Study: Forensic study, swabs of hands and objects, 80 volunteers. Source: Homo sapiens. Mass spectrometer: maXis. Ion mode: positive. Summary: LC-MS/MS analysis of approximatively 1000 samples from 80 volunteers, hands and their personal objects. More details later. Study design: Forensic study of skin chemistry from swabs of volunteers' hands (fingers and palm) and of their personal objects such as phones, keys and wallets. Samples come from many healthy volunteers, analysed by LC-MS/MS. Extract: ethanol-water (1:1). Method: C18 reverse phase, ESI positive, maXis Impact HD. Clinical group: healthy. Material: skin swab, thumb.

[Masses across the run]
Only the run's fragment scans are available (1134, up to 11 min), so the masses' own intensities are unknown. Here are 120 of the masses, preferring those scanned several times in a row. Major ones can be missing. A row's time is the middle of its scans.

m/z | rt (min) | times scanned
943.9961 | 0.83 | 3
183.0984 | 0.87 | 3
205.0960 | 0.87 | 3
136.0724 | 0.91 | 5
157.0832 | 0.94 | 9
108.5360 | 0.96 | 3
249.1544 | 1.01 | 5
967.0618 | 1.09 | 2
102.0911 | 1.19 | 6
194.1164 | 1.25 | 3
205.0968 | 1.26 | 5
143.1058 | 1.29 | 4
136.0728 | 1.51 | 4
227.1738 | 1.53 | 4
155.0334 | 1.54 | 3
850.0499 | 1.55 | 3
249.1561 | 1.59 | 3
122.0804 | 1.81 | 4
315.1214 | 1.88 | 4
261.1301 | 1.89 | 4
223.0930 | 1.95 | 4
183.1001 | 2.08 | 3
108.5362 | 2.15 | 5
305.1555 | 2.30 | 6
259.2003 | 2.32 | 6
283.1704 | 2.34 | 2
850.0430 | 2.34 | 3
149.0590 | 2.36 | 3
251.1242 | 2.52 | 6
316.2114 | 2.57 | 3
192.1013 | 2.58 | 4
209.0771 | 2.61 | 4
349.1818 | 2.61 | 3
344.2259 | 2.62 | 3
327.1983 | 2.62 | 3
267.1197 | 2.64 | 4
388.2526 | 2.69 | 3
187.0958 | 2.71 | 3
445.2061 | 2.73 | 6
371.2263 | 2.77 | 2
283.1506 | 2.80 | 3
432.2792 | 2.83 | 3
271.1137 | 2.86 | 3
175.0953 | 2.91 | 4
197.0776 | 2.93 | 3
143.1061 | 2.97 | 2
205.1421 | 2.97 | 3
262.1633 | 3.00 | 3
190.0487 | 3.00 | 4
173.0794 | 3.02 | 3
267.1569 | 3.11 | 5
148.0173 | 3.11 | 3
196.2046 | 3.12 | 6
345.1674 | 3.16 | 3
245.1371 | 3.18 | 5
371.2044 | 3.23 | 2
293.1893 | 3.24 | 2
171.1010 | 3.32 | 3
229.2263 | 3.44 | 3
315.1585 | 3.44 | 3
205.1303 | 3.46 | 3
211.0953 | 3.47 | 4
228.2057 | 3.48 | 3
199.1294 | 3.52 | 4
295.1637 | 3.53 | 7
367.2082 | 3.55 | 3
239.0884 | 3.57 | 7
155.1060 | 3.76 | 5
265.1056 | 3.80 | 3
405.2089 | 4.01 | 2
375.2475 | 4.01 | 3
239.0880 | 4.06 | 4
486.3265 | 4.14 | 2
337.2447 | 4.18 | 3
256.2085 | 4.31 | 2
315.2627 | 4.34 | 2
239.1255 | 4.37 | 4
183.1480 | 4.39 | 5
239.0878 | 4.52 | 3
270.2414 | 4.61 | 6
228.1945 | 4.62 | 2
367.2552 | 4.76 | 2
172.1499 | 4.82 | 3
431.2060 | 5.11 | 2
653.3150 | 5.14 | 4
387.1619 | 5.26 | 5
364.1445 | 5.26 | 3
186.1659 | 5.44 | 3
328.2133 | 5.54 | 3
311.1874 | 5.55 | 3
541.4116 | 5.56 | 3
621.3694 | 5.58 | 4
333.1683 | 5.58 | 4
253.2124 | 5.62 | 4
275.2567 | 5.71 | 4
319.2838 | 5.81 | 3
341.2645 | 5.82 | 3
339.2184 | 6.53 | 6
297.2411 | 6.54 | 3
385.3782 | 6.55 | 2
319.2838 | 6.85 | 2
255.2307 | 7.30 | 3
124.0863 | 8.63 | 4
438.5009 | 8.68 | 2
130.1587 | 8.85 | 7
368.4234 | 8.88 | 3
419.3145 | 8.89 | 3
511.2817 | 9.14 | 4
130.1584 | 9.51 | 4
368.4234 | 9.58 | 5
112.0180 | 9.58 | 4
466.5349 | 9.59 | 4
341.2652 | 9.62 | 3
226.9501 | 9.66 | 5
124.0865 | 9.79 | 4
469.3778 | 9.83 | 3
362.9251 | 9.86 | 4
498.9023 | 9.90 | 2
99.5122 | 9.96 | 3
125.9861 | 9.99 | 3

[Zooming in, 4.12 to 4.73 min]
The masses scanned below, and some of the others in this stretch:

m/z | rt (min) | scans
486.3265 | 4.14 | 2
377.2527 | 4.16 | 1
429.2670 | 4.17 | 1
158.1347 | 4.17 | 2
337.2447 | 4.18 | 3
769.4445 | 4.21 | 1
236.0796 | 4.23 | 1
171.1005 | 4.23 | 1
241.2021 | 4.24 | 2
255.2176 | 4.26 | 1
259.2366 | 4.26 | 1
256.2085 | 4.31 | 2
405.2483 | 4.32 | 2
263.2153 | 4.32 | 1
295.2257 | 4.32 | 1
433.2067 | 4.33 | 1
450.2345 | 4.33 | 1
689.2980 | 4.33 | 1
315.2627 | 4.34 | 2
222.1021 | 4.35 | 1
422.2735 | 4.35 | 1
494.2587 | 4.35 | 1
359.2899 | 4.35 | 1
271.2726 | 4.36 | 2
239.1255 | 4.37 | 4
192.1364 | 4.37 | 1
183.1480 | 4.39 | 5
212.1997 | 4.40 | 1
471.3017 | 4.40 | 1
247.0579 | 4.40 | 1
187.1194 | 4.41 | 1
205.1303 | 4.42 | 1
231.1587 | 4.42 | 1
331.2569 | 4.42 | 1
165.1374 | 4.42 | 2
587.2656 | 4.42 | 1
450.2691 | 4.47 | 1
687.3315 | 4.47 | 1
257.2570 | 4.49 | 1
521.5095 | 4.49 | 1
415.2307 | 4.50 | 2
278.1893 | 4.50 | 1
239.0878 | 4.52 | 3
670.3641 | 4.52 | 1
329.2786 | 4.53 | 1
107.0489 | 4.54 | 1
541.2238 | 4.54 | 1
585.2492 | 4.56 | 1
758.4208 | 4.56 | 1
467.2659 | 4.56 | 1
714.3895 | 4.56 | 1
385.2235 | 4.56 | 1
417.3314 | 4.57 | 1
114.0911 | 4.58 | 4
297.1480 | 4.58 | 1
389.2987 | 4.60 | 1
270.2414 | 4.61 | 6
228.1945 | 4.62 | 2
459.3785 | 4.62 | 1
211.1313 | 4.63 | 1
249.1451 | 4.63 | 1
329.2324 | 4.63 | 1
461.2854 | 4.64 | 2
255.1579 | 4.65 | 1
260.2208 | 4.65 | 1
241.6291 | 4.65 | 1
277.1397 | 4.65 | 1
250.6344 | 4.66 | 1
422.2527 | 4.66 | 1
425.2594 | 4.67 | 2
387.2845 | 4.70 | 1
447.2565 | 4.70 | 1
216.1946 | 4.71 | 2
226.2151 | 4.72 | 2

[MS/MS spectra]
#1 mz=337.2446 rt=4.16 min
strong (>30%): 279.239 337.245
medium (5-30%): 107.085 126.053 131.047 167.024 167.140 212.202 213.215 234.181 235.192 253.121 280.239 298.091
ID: The ion is C17H34N2NaO3+. Another ion of the same compound would help confirm this.

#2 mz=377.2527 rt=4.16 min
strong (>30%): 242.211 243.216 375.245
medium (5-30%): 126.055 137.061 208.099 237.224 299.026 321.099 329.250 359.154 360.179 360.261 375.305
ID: Mass differences fit CH4S to 329.250. By mass alone: 126.055 C6H8NO2+. No confident formula. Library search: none.

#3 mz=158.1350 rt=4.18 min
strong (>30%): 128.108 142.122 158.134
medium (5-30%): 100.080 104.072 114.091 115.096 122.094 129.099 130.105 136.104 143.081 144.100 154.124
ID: Mass differences fit C2H4 to 130.105. No confident formula. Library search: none.

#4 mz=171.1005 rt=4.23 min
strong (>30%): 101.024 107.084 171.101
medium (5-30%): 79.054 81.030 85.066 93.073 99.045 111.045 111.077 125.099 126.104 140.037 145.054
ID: The ion is C9H15O3+. This scan alone may not settle the call.

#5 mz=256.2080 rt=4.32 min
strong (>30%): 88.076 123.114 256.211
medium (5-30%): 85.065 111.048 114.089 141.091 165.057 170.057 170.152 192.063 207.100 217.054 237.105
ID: No confident formula. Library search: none.

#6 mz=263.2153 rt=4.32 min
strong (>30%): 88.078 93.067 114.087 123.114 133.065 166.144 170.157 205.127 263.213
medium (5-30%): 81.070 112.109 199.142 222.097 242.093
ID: No confident formula. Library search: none.

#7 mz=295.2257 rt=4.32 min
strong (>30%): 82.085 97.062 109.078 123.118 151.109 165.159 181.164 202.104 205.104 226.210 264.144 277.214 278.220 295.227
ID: The ion is C18H31O3+. Some main peaks are unassigned, so the spectrum may be mixed.

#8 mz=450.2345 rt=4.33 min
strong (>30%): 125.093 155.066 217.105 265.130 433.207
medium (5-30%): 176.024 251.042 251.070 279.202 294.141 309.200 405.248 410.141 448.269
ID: Mass differences fit NH3 to 433.207. Formula candidates: C24H33N3NaO4+ 0.15. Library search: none.

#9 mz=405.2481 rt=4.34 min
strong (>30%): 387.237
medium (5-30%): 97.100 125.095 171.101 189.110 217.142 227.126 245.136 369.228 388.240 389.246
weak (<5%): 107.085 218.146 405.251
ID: Tentative composition C20H37O8+.
Peak assignments:
  405.251: precursor
  387.237: C20H35O7+ (H2O lost)
  369.228: C20H33O6+ (2 H2O lost)
  245.136: C12H21O5+
  227.126: C12H19O4+
  217.142: C11H21O4+
  189.110: C9H17O4+
  171.101: C9H15O3+
  125.095: C8H13O+
  107.085: C8H11+
  97.100: C7H13+

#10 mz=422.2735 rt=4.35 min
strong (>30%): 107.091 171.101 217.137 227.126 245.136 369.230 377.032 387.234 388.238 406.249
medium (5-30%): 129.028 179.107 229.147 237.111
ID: The ion is C20H40NO8+. Another ion of the same compound would help confirm this. Some main peaks are unassigned, so the spectrum may be mixed.

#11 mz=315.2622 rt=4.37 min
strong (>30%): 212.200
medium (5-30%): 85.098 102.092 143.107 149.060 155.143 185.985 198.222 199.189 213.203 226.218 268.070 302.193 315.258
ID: By mass alone: 155.143 C10H19O+. Formula candidates: C17H35N2O3+ 0.28. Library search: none.

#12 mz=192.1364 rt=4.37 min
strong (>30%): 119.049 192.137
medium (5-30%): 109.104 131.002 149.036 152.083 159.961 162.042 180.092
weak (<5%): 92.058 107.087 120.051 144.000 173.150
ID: The ion is C12H18NO+. This scan alone may not settle the call.

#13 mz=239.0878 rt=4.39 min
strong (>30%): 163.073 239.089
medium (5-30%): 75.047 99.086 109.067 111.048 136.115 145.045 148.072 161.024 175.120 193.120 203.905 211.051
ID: Tentative composition C10H16NaO5+. Another ion of the same compound would help confirm this. Some main peaks are unassigned, so the spectrum may be mixed.

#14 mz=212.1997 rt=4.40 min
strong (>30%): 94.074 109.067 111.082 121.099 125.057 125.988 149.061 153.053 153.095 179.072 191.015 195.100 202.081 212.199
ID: Tentative composition C13H26NO+. Some main peaks are unassigned, so the spectrum may be mixed.

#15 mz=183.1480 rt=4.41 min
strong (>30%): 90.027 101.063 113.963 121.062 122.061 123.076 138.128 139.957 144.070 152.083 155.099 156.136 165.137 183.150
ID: Tentative composition C10H19N2O+. This scan alone may not settle the call. Some main peaks are unassigned, so the spectrum may be mixed.

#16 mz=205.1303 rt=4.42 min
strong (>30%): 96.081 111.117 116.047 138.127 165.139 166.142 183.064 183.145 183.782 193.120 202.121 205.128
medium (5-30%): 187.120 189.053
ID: Mass differences fit H2O to 187.120. By mass alone: 165.139 C10H17N2+, 138.127 C9H16N+, 111.117 C8H15+, 96.081 C6H10N+. No confident formula. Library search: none.

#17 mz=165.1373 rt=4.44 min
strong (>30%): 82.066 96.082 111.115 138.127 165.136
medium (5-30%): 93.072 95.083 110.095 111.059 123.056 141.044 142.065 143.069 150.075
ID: Tentative composition C10H17N2+. This scan alone may not settle the call. Some main peaks are unassigned, so the spectrum may be mixed.

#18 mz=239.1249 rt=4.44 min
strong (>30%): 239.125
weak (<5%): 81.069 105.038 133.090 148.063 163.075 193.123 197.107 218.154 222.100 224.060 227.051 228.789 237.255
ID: The ion is C11H20NaO4+. Another ion of the same compound would help confirm this.

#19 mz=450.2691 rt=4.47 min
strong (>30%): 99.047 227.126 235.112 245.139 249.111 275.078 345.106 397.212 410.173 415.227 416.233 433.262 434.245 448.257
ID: The ion is C21H40NO9+. This scan alone may not settle the call.

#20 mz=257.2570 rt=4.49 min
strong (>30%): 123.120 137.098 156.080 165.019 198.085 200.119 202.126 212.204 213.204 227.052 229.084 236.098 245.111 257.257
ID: No confident formula. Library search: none.

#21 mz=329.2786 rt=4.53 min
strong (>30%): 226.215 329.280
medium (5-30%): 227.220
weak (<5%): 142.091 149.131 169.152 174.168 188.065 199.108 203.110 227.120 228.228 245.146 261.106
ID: Tentative composition C18H37N2O3+. Another ion of the same compound would help confirm this. Estimated probability 0.69.
Peak assignments:
  329.280: precursor
  226.215: C14H28NO+

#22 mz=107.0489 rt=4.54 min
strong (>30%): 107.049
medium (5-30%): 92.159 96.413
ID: Tentative composition C7H7O+. May be an in-source fragment.

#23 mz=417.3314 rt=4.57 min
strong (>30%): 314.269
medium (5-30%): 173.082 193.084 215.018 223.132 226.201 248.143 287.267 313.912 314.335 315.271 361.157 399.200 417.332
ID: Formula candidates: C22H45N2O5+ 0.09. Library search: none.

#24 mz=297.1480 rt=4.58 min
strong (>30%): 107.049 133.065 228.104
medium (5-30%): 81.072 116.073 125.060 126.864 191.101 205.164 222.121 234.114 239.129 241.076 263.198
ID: Ion C19H21O3+, likely [M+H]+ of C19H20O3; structure open. Some main peaks are unassigned, so the spectrum may be mixed.

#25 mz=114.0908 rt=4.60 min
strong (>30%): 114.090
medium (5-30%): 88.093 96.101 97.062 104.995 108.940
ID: The ion is C6H12NO+.

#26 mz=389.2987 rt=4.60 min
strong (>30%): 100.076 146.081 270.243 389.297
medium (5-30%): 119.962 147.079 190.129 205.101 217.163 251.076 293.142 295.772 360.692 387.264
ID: By mass alone: 146.081 C6H12NO3+, 100.076 C5H10NO+. Formula candidates: C20H41N2O5+ 0.08. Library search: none.

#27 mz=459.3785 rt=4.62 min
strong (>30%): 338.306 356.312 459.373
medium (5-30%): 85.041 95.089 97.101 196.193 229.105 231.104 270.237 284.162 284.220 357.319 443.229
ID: By mass alone: 97.101 C7H13+. Formula candidates: C25H51N2O5+ 0.14. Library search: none.

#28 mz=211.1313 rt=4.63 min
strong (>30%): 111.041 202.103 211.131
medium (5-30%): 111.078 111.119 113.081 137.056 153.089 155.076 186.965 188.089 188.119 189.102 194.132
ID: Tentative composition C12H19O3+. This scan alone may not settle the call. Some main peaks are unassigned, so the spectrum may be mixed.

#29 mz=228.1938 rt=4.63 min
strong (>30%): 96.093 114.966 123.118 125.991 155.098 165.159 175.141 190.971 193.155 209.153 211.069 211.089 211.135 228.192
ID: The ion is C13H26NO2+. This scan alone may not settle the call. Some main peaks are unassigned, so the spectrum may be mixed.

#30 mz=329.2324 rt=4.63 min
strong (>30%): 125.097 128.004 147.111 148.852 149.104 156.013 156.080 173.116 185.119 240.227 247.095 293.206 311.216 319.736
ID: Tentative composition C18H33O5+. This scan alone may not settle the call. Some main peaks are unassigned, so the spectrum may be mixed.

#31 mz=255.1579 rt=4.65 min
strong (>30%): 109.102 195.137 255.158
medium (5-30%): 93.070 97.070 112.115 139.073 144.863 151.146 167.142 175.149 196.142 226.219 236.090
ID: Tentative composition C14H23O4+.

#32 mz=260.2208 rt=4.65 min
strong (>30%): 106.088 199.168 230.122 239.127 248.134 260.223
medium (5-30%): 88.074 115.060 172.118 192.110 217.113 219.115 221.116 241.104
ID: Tentative composition C14H30NO3+. Some main peaks are unassigned, so the spectrum may be mixed.

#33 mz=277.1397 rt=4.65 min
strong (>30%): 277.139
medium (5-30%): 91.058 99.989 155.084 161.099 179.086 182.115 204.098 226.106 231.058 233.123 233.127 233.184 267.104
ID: Tentative composition C14H22NaO4+. Another ion of the same compound would help confirm this. Some main peaks are unassigned, so the spectrum may be mixed.

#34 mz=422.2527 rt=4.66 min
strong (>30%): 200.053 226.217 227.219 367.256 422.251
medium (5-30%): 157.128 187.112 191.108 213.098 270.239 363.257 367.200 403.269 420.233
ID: Tentative composition C23H36NO6+. Some main peaks are unassigned, so the spectrum may be mixed.

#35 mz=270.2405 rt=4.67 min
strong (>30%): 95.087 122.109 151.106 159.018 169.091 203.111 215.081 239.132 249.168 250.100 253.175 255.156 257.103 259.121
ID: No confident formula. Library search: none.

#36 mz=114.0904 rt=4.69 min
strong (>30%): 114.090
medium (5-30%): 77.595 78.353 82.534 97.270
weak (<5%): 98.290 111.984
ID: The ion is C6H12NO+. This scan alone may not settle the call.

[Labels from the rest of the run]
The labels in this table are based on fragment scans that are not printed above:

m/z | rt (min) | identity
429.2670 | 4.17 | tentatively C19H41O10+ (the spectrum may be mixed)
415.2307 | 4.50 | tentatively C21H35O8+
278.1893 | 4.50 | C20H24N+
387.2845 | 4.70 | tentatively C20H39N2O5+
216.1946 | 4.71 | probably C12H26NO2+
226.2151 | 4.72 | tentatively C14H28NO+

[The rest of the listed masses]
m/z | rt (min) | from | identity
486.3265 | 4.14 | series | likely a PEG-type polymer or detergent, one of a series with steps of C2H4O
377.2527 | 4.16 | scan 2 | unassigned
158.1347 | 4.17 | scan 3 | unassigned
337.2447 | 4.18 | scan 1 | probably C17H34N2NaO3+
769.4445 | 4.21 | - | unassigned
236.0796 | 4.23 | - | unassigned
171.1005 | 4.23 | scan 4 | probably C9H15O3+
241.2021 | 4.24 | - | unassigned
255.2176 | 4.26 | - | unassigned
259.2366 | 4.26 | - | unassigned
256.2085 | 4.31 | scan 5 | unassigned
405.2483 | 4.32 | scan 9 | tentatively C20H37O8+
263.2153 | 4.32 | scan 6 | unassigned
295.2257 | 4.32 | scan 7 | probably C18H31O3+ (the spectrum may be mixed)
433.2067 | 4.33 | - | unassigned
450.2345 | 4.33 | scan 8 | unassigned
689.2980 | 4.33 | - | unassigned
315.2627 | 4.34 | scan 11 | unassigned
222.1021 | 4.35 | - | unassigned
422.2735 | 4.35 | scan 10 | probably C20H40NO8+ (the spectrum may be mixed)
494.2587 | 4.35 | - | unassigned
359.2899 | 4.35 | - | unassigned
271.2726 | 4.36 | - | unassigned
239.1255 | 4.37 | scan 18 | probably C11H20NaO4+
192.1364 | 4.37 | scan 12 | probably C12H18NO+
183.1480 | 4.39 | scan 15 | tentatively C10H19N2O+ (the spectrum may be mixed)
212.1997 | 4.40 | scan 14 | tentatively C13H26NO+ (the spectrum may be mixed)
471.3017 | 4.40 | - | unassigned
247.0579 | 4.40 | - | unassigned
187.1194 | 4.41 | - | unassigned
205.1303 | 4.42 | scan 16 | unassigned
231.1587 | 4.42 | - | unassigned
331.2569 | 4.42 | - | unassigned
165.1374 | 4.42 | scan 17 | tentatively C10H17N2+ (the spectrum may be mixed)
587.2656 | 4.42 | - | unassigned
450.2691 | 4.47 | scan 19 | probably C21H40NO9+
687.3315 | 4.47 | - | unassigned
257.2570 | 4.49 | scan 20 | unassigned
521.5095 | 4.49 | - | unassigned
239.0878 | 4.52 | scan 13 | tentatively C10H16NaO5+ (the spectrum may be mixed)
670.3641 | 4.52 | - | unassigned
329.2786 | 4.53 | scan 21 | tentatively C18H37N2O3+
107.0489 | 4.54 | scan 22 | tentatively C7H7O+
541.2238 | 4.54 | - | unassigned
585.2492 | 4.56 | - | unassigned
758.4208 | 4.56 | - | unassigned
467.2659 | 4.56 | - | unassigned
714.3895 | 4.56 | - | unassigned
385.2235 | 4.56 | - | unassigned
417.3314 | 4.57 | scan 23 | unassigned
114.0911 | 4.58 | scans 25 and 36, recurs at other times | probably C6H12NO+ (perhaps background, or a peak's tail)
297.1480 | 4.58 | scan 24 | probably C19H20O3 [M+H]+ (the spectrum may be mixed)
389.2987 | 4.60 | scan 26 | unassigned
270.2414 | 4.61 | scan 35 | unassigned
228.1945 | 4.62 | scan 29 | probably C13H26NO2+ (the spectrum may be mixed)
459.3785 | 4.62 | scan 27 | unassigned
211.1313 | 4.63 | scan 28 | tentatively C12H19O3+ (the spectrum may be mixed)
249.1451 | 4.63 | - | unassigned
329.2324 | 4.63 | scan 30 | tentatively C18H33O5+ (the spectrum may be mixed)
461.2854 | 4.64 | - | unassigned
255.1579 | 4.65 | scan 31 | tentatively C14H23O4+
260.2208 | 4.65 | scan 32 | tentatively C14H30NO3+ (the spectrum may be mixed)
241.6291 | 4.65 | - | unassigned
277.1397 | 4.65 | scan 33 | tentatively C14H22NaO4+ (the spectrum may be mixed)
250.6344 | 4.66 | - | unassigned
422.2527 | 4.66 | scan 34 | tentatively C23H36NO6+ (the spectrum may be mixed)
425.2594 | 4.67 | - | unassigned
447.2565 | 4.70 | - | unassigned